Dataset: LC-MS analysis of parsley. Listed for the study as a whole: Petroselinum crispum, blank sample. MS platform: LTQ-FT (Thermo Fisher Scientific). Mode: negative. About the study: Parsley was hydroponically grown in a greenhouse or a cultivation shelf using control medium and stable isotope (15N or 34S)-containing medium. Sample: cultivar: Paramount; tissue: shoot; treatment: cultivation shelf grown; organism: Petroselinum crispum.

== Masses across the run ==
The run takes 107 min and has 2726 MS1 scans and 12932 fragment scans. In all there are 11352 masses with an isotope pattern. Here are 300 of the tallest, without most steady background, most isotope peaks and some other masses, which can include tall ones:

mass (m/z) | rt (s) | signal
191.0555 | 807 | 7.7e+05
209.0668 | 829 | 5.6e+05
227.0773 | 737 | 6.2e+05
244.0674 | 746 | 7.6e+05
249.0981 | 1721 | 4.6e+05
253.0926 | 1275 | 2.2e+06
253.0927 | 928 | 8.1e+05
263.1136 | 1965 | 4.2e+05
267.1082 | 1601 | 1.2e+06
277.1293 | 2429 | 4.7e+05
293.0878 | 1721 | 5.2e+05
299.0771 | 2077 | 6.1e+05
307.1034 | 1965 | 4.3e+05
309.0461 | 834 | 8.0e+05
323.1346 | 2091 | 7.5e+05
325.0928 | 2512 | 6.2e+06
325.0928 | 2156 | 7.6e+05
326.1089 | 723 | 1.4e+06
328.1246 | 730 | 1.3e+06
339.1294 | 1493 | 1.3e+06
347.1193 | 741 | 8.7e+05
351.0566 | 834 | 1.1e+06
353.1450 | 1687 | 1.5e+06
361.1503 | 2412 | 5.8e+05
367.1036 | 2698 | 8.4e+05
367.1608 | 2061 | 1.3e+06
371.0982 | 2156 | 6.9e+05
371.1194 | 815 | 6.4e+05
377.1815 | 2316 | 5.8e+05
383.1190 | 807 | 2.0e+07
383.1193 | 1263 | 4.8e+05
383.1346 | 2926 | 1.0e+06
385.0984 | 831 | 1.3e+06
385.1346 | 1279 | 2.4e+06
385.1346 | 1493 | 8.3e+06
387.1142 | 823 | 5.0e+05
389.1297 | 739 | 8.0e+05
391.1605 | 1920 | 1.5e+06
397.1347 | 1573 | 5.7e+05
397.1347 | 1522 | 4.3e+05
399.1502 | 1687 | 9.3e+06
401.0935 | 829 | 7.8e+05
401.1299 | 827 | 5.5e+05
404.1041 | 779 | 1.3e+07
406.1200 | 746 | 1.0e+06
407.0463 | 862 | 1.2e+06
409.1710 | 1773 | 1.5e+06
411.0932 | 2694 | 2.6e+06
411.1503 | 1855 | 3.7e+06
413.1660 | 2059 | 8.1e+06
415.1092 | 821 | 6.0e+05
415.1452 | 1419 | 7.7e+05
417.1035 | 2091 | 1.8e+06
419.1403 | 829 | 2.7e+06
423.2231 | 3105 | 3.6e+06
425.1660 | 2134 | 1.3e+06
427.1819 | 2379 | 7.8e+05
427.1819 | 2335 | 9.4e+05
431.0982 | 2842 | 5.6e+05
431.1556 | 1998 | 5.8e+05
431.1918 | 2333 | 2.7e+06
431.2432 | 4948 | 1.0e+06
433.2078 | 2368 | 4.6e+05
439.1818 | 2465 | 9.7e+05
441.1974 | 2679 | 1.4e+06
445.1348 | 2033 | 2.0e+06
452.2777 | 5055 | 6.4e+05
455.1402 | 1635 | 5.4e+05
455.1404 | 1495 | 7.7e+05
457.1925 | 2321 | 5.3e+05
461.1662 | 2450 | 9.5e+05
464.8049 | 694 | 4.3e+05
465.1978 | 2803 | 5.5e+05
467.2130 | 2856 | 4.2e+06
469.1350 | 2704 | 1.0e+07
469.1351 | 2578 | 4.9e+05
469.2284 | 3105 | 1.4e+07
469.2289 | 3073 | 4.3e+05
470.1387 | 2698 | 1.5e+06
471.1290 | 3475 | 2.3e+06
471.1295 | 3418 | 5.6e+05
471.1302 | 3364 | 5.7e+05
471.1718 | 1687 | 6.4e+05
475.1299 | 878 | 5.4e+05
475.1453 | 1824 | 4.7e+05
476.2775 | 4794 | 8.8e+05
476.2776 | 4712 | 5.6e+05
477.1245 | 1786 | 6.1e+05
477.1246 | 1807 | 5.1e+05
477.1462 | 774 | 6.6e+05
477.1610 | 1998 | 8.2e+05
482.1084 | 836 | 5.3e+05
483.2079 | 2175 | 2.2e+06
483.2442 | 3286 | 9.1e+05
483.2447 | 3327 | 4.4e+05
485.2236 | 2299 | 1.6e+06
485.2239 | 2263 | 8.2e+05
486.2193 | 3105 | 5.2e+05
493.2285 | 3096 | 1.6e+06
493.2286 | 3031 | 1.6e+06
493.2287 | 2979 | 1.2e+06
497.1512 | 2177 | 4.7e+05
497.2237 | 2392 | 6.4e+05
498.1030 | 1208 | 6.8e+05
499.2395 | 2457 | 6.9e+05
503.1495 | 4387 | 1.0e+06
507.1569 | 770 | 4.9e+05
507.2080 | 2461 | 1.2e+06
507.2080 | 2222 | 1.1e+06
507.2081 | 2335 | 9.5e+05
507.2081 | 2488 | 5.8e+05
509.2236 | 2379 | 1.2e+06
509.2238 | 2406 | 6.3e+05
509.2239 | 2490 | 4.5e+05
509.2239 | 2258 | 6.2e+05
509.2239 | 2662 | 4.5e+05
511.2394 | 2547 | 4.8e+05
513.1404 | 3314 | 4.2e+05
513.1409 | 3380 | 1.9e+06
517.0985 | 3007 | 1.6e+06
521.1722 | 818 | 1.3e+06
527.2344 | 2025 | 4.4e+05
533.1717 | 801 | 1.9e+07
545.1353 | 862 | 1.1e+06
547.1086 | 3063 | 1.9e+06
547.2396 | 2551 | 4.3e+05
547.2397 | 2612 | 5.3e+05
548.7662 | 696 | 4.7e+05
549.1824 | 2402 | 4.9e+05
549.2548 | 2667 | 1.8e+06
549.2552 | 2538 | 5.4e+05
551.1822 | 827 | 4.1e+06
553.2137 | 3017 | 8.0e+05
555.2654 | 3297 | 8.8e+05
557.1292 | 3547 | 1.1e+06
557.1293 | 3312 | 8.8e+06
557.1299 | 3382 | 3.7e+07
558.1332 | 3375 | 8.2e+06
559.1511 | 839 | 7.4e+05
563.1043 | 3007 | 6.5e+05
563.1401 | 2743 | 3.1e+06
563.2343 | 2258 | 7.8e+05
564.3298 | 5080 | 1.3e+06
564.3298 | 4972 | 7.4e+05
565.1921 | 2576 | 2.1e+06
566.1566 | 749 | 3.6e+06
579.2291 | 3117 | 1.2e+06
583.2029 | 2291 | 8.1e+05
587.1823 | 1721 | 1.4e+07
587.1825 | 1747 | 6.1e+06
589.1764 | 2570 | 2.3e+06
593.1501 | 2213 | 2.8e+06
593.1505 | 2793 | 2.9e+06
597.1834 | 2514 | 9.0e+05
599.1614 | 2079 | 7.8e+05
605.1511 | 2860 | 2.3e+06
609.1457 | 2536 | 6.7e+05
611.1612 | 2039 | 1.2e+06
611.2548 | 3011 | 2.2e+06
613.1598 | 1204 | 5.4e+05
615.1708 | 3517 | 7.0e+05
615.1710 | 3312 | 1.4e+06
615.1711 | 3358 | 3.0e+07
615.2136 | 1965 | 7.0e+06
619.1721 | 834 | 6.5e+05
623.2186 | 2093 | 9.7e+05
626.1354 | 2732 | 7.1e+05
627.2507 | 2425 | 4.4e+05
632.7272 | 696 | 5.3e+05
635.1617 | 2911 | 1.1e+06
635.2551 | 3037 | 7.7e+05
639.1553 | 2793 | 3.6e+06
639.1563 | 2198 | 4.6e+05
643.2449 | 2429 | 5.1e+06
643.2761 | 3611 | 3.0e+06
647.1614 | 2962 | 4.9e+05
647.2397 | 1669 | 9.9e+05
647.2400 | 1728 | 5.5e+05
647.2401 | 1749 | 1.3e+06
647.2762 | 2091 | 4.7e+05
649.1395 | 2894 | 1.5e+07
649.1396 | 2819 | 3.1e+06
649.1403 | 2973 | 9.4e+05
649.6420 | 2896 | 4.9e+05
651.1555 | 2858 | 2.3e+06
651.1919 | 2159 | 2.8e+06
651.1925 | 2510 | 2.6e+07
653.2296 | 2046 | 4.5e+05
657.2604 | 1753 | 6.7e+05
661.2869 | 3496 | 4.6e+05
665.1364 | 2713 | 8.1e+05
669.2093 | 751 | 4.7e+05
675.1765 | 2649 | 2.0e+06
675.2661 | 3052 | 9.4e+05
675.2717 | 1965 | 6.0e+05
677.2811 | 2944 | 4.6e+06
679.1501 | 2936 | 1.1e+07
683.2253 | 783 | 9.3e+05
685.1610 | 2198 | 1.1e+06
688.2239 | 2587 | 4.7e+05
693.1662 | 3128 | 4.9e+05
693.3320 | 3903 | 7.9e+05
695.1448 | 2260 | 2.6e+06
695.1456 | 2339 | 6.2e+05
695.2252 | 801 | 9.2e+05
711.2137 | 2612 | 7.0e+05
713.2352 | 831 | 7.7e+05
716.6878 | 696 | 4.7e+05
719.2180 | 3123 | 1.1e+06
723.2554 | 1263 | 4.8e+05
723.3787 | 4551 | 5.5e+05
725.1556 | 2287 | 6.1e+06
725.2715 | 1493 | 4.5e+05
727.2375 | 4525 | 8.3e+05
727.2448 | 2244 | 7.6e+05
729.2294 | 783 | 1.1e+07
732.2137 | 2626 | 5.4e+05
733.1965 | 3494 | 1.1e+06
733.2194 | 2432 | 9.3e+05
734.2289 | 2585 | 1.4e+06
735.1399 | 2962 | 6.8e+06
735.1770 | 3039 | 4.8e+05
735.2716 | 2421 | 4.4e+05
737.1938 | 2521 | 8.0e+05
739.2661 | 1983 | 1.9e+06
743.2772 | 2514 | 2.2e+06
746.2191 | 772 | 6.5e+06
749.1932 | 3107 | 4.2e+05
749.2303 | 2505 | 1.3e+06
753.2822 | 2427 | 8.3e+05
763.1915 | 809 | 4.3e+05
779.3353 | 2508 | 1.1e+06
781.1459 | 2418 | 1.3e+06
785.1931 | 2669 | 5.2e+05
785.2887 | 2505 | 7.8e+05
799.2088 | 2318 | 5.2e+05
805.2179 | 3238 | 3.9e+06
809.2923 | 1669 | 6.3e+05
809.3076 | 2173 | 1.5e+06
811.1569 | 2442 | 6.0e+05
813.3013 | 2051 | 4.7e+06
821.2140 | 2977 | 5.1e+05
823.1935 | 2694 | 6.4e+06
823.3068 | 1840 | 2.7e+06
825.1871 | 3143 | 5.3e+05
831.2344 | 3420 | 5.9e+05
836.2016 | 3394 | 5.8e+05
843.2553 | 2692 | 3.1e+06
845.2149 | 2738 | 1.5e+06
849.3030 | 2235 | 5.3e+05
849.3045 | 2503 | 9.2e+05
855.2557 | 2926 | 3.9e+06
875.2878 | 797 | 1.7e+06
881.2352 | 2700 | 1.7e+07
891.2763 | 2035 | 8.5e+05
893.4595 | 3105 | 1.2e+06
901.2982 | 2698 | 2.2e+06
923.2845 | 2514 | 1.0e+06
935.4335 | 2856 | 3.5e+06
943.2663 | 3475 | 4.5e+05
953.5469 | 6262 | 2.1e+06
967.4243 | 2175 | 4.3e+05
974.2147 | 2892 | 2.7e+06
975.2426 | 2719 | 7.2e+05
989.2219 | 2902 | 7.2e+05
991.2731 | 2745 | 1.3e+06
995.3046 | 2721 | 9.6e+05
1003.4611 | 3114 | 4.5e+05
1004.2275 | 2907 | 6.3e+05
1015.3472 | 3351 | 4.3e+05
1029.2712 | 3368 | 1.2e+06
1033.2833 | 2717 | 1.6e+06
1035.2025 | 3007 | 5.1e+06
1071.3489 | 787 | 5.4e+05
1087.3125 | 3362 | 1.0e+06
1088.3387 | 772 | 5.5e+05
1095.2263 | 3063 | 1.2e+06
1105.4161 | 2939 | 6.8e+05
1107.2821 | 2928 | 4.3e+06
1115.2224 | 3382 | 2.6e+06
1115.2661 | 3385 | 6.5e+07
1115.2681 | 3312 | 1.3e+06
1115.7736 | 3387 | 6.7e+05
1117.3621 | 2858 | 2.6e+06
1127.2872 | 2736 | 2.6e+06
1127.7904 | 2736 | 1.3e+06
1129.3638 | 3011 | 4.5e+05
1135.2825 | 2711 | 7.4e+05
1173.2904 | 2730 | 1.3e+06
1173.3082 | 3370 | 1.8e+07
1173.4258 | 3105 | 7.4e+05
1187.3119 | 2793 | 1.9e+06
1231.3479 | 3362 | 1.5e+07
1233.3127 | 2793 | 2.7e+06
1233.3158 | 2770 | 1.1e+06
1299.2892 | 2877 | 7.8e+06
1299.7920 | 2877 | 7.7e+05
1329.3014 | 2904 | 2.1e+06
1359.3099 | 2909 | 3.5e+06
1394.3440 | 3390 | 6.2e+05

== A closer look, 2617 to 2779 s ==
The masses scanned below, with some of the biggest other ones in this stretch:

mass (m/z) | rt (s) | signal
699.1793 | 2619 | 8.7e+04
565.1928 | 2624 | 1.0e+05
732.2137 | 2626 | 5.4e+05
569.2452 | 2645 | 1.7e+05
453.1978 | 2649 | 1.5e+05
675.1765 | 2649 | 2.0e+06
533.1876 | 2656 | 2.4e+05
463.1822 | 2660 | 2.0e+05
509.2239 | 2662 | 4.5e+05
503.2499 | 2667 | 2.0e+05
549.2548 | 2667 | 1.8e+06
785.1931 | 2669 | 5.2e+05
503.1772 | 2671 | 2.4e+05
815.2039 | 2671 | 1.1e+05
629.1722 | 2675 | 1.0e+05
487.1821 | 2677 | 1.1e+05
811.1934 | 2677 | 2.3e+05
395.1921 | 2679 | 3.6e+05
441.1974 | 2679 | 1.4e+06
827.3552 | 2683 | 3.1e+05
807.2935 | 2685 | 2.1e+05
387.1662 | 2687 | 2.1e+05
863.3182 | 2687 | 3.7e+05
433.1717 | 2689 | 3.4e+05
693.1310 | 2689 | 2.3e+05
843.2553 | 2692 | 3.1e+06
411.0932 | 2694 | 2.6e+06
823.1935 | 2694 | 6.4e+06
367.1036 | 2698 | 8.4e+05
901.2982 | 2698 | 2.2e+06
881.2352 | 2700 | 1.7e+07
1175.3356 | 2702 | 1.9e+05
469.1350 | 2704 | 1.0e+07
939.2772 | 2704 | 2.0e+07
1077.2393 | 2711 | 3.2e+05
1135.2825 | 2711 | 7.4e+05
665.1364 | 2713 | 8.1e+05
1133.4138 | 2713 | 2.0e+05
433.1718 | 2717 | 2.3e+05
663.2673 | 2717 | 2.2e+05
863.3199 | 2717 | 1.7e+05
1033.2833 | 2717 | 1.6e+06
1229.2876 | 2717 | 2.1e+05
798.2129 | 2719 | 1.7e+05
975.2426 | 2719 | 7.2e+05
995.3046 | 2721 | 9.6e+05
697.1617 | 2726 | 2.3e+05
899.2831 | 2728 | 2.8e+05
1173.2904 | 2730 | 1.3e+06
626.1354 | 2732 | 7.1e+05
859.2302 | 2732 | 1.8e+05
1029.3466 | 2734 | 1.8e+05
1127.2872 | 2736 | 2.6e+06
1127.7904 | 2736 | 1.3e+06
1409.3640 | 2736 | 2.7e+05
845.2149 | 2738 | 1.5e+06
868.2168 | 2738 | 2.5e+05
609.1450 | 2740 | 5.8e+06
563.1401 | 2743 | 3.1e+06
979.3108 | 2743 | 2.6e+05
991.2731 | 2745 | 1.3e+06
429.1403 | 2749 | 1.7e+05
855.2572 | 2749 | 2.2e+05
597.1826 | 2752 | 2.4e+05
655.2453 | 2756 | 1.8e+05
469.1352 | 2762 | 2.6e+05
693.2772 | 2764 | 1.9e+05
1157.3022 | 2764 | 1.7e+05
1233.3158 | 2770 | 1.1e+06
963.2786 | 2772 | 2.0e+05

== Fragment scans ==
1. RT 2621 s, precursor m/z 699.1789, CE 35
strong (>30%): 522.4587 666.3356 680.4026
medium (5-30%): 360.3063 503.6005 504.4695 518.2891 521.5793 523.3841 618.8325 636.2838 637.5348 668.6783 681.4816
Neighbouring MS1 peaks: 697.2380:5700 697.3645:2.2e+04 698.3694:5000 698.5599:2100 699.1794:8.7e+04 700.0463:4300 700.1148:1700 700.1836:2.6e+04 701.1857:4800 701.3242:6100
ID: Ion formula probably C30H35O19-. A better scan would help confirm this. Much of the strong signal is not assigned to this ion.

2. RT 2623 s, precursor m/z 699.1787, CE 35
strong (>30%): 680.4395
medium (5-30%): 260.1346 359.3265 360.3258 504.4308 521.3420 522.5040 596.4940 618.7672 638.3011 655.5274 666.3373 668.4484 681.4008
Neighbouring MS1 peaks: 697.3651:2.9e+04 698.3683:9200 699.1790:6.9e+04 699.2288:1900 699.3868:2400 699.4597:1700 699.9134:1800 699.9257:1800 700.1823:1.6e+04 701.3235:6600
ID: Ion formula probably C30H35O19-. Much of the strong signal is not assigned to this ion.

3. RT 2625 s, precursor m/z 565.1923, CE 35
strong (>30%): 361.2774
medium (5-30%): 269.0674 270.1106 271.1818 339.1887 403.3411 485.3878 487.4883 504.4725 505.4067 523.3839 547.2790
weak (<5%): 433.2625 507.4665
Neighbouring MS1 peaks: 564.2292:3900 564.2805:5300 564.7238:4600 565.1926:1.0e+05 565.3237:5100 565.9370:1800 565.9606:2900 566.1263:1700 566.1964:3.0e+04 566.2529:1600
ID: Ion formula probably C27H33O13-. Much of the strong signal is not assigned to this ion.

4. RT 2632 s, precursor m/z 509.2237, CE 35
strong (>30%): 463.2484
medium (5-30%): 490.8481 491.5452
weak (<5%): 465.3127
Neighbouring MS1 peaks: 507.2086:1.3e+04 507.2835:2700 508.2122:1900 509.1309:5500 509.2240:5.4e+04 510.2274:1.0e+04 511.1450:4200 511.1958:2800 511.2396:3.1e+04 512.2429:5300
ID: Tentative formulas, best first: C30H32F3N2S-, score 0.50.

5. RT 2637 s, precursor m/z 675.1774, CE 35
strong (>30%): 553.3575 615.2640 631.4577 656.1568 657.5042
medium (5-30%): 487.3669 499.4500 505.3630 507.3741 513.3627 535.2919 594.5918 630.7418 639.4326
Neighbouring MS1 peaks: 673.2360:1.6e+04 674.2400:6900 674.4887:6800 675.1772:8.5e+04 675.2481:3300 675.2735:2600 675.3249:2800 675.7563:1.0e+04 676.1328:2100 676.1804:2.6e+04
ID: Ion formula probably C28H35O19-. Much of the strong signal is not assigned to this ion.

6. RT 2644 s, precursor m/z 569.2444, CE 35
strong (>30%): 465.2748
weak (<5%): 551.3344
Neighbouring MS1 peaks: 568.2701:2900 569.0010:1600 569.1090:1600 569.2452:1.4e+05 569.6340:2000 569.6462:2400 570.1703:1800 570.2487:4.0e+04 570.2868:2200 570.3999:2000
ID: Tentative formulas, best first: C32H36F3N2O2S-, score 0.50.

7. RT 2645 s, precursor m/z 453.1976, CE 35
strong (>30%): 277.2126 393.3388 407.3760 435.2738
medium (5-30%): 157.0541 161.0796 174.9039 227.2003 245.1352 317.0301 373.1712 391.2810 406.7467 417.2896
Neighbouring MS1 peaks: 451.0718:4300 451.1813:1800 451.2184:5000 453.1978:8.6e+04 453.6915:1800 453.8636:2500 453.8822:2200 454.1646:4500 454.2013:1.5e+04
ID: Ion formula probably C19H33O12-. Much of the strong signal is not assigned to this ion.

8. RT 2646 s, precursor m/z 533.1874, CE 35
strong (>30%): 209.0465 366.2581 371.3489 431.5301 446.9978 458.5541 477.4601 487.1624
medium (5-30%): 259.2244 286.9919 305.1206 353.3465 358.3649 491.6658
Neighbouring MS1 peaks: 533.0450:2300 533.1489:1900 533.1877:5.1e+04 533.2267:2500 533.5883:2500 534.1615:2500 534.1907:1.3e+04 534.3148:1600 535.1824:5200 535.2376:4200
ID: Ion formula probably C23H33O14-. Much of the strong signal is not assigned to this ion.

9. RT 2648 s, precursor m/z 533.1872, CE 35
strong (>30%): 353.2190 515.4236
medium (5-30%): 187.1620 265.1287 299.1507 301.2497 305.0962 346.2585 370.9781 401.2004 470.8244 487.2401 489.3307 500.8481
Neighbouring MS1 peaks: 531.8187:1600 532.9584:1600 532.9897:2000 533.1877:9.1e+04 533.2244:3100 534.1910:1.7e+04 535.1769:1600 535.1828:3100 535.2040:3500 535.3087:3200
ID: Ion formula probably C23H33O14-. Another ion of the same compound would help confirm this. Much of the strong signal is not assigned to this ion.

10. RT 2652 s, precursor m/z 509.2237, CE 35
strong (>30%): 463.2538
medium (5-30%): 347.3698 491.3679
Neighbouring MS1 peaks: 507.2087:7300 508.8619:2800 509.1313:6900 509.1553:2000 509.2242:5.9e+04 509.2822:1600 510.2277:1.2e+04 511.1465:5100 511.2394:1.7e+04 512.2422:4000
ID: Ion formula probably C22H37O13-. A better scan would help confirm this. Much of the strong signal is not assigned to this ion.

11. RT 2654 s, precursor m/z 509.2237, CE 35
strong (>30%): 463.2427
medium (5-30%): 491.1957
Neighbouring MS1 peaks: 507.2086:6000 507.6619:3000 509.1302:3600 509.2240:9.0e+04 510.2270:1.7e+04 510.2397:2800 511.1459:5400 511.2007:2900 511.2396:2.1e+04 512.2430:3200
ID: Ion formula probably C22H37O13-. A better scan would help confirm this. Much of the strong signal is not assigned to this ion.

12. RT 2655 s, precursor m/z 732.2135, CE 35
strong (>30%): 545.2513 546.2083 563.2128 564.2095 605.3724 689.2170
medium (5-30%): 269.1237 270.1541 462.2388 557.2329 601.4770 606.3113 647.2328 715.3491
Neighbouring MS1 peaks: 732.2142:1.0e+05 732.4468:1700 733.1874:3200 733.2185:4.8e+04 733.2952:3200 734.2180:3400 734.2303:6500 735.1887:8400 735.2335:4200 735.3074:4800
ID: Tentative formulas, best first: C42H33F3N3O4S-, score 0.23.

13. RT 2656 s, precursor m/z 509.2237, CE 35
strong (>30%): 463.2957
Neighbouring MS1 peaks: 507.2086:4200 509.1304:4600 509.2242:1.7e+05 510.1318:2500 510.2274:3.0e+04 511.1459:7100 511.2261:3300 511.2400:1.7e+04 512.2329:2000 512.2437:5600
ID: Ion formula probably C22H37O13-. A better scan would help confirm this. Much of the strong signal is not assigned to this ion.

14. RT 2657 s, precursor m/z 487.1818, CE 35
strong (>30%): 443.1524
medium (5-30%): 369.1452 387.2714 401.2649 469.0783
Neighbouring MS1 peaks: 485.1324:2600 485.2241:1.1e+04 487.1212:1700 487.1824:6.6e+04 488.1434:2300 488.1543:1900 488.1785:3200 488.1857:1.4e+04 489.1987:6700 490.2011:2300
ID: Ion formula probably C22H31O12-.

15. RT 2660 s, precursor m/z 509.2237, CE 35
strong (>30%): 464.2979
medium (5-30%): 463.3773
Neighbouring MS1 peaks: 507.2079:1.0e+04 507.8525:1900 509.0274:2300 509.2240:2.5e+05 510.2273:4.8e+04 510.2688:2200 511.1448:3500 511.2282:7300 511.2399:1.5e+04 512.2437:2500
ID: Ion formula probably C22H37O13-. A better scan would help confirm this. Much of the strong signal is not assigned to this ion.

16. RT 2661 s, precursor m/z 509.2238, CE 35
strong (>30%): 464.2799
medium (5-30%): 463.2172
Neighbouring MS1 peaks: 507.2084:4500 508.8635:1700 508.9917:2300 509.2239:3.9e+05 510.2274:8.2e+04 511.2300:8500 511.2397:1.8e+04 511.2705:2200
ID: Ion formula probably C22H37O13-. Much of the strong signal is not assigned to this ion.

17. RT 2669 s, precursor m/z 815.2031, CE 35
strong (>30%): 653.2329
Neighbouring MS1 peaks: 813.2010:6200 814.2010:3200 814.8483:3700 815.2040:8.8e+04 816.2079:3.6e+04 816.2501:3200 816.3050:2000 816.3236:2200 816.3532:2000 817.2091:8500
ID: Composition C38H39O20-; not identified further. A better scan would help confirm this. Much of the strong signal is not assigned to this ion.

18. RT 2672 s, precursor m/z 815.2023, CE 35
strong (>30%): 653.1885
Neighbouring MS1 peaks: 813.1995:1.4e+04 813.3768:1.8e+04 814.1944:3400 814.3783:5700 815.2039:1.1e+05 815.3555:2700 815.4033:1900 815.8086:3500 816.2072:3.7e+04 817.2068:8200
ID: Composition C38H39O20-; not identified further. Class: Flavonoids.
Annotated peaks: 653.1885 C33H33O14-

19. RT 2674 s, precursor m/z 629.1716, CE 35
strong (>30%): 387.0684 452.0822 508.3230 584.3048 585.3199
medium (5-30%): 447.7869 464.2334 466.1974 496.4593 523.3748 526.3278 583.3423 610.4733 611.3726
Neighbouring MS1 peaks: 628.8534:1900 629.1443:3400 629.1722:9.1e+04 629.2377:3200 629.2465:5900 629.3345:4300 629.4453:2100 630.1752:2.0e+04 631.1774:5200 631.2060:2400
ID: Ion formula probably C27H33O17-. Much of the strong signal is not assigned to this ion.

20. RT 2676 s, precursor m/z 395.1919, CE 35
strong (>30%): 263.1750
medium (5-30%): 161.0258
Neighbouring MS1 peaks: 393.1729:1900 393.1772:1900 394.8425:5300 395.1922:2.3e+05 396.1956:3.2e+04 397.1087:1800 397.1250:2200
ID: Ion formula probably C17H31O10-. A better scan would help confirm this. Much of the strong signal is not assigned to this ion.

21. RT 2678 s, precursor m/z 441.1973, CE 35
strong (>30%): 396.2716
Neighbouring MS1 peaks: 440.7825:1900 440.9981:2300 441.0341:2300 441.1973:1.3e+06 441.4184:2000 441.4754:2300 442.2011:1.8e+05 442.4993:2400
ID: Ion formula probably C18H33O12-. Another ion of the same compound would help confirm this. Much of the strong signal is not assigned to this ion.

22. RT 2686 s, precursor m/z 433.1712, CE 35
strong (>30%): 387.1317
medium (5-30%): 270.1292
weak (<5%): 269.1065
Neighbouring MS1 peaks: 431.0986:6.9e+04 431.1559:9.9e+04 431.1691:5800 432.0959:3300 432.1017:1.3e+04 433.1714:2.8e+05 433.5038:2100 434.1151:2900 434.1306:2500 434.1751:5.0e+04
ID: Ion formula probably C19H29O11-.

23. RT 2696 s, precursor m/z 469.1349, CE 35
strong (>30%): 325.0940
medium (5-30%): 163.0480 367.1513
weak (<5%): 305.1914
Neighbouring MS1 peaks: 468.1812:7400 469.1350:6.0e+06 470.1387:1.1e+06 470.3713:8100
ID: Reads as nickel adduct ion (NiC16H31N2O10-).

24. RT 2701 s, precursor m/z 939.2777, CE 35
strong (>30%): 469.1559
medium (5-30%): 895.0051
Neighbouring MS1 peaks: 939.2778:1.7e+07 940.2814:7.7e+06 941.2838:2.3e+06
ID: Ion formula probably C42H51O24-.
Annotated peaks: 469.1559 C18H29O14-

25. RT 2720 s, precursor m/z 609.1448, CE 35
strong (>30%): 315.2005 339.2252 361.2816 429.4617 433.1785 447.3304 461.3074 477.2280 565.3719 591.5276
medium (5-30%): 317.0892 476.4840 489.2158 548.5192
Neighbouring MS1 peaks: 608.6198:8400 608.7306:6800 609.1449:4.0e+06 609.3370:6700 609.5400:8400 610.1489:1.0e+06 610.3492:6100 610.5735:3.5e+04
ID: Ion formula probably C27H29O16-. A better scan would help confirm this. Much of the strong signal is not assigned to this ion.

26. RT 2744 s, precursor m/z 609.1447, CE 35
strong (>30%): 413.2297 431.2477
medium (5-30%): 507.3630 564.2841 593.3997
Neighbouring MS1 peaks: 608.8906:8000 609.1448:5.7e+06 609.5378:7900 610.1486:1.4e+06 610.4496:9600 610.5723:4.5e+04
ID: Ion formula probably C27H29O16-. Much of the strong signal is not assigned to this ion.

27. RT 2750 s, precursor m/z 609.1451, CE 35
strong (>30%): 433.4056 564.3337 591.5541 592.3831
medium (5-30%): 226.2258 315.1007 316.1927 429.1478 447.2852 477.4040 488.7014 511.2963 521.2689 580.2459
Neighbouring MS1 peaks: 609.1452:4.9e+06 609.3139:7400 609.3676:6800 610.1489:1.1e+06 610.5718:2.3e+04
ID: Ion formula probably C27H29O16-. Much of the strong signal is not assigned to this ion.

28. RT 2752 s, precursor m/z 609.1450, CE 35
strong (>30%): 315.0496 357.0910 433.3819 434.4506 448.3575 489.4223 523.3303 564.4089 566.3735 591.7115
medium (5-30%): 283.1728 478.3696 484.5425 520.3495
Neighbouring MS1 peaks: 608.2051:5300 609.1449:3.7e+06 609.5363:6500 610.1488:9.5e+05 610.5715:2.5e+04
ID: Ion formula probably C27H29O16-. Much of the strong signal is not assigned to this ion.

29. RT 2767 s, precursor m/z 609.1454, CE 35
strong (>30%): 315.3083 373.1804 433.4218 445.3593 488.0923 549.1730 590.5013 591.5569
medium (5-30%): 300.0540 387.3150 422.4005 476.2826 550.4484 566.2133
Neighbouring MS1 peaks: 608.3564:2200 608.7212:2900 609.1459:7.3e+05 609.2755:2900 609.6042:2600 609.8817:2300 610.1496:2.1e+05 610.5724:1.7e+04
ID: Ion formula probably C27H29O16-. Much of the strong signal is not assigned to this ion.

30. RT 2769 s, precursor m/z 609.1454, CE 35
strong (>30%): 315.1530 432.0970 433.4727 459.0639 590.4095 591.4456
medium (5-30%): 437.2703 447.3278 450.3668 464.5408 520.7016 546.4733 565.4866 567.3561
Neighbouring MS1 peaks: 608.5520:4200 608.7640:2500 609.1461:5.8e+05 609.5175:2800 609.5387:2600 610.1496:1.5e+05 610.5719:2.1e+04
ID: Composition C27H29O16-; not identified further. A better scan would help confirm this. Much of the strong signal is not assigned to this ion.

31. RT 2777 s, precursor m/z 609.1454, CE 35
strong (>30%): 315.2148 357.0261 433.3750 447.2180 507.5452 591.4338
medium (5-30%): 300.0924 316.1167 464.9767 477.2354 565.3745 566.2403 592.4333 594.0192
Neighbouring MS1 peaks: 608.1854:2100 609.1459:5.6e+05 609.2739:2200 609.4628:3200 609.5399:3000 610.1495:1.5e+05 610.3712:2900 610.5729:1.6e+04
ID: Composition C27H29O16-; not identified further. Much of the strong signal is not assigned to this ion.

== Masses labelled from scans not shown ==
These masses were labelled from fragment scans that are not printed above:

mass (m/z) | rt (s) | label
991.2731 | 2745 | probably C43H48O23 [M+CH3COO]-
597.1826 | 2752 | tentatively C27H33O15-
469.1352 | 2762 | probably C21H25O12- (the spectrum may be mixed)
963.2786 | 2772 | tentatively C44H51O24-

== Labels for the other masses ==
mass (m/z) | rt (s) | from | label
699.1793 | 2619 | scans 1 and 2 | tentatively C30H35O19- (the spectrum may be mixed)
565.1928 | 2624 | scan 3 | tentatively C27H33O13- (the spectrum may be mixed)
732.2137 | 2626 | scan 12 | no label
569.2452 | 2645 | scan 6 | no label
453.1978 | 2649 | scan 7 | tentatively C19H33O12- (the spectrum may be mixed)
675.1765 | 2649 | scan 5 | tentatively C28H35O19- (the spectrum may be mixed)
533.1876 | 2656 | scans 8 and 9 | tentatively C23H33O14- (the spectrum may be mixed)
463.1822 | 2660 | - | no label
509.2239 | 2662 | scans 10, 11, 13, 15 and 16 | tentatively C22H37O13- (the spectrum may be mixed)
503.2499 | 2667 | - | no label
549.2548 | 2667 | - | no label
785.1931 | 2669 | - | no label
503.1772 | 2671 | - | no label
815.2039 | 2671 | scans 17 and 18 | probably C38H39O20- (the spectrum may be mixed)
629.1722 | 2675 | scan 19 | tentatively C27H33O17- (the spectrum may be mixed)
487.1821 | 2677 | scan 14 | tentatively C22H31O12-
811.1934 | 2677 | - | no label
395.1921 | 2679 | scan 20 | tentatively C17H31O10- (the spectrum may be mixed)
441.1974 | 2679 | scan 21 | tentatively C18H33O12- (the spectrum may be mixed)
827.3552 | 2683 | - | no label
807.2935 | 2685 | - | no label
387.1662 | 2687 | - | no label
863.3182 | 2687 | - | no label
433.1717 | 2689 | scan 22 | tentatively C19H29O11-
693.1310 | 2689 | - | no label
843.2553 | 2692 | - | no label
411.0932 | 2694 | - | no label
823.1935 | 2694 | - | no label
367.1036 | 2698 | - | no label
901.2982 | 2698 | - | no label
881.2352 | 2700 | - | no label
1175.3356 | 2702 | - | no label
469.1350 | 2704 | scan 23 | probably a nickel adduct ion
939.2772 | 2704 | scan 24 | tentatively C42H51O24-
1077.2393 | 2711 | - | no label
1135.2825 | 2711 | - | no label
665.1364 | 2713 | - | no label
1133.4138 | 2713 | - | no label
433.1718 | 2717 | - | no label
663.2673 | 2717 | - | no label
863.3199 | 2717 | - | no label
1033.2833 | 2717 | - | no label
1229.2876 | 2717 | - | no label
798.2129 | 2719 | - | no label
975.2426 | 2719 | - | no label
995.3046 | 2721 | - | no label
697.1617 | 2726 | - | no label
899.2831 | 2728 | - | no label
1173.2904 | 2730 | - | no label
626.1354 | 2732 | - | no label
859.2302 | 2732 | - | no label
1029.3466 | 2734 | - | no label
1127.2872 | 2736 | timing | probably [2M-H]- of the molecule that gives 609.1450 (tentatively C26H28O14)
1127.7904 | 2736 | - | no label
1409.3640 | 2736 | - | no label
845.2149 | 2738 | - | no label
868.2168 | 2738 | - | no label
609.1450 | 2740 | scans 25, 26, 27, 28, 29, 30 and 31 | tentatively C27H29O16- (the spectrum may be mixed), which with 563.1401 and 1127.2872 fits [M+HCOO]- of C26H28O14
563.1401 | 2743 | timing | probably [M-H]- of the molecule that gives 609.1450 (tentatively C26H28O14)
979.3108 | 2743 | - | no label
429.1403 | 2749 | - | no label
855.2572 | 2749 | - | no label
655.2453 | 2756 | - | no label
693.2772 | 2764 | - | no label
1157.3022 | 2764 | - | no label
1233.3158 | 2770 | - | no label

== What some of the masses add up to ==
- At 2740 s, 3 masses probably come from one molecule, C26H28O14: 609.1450 [M+HCOO]-, 563.1401 [M-H]- and 1127.2872 [2M-H]-.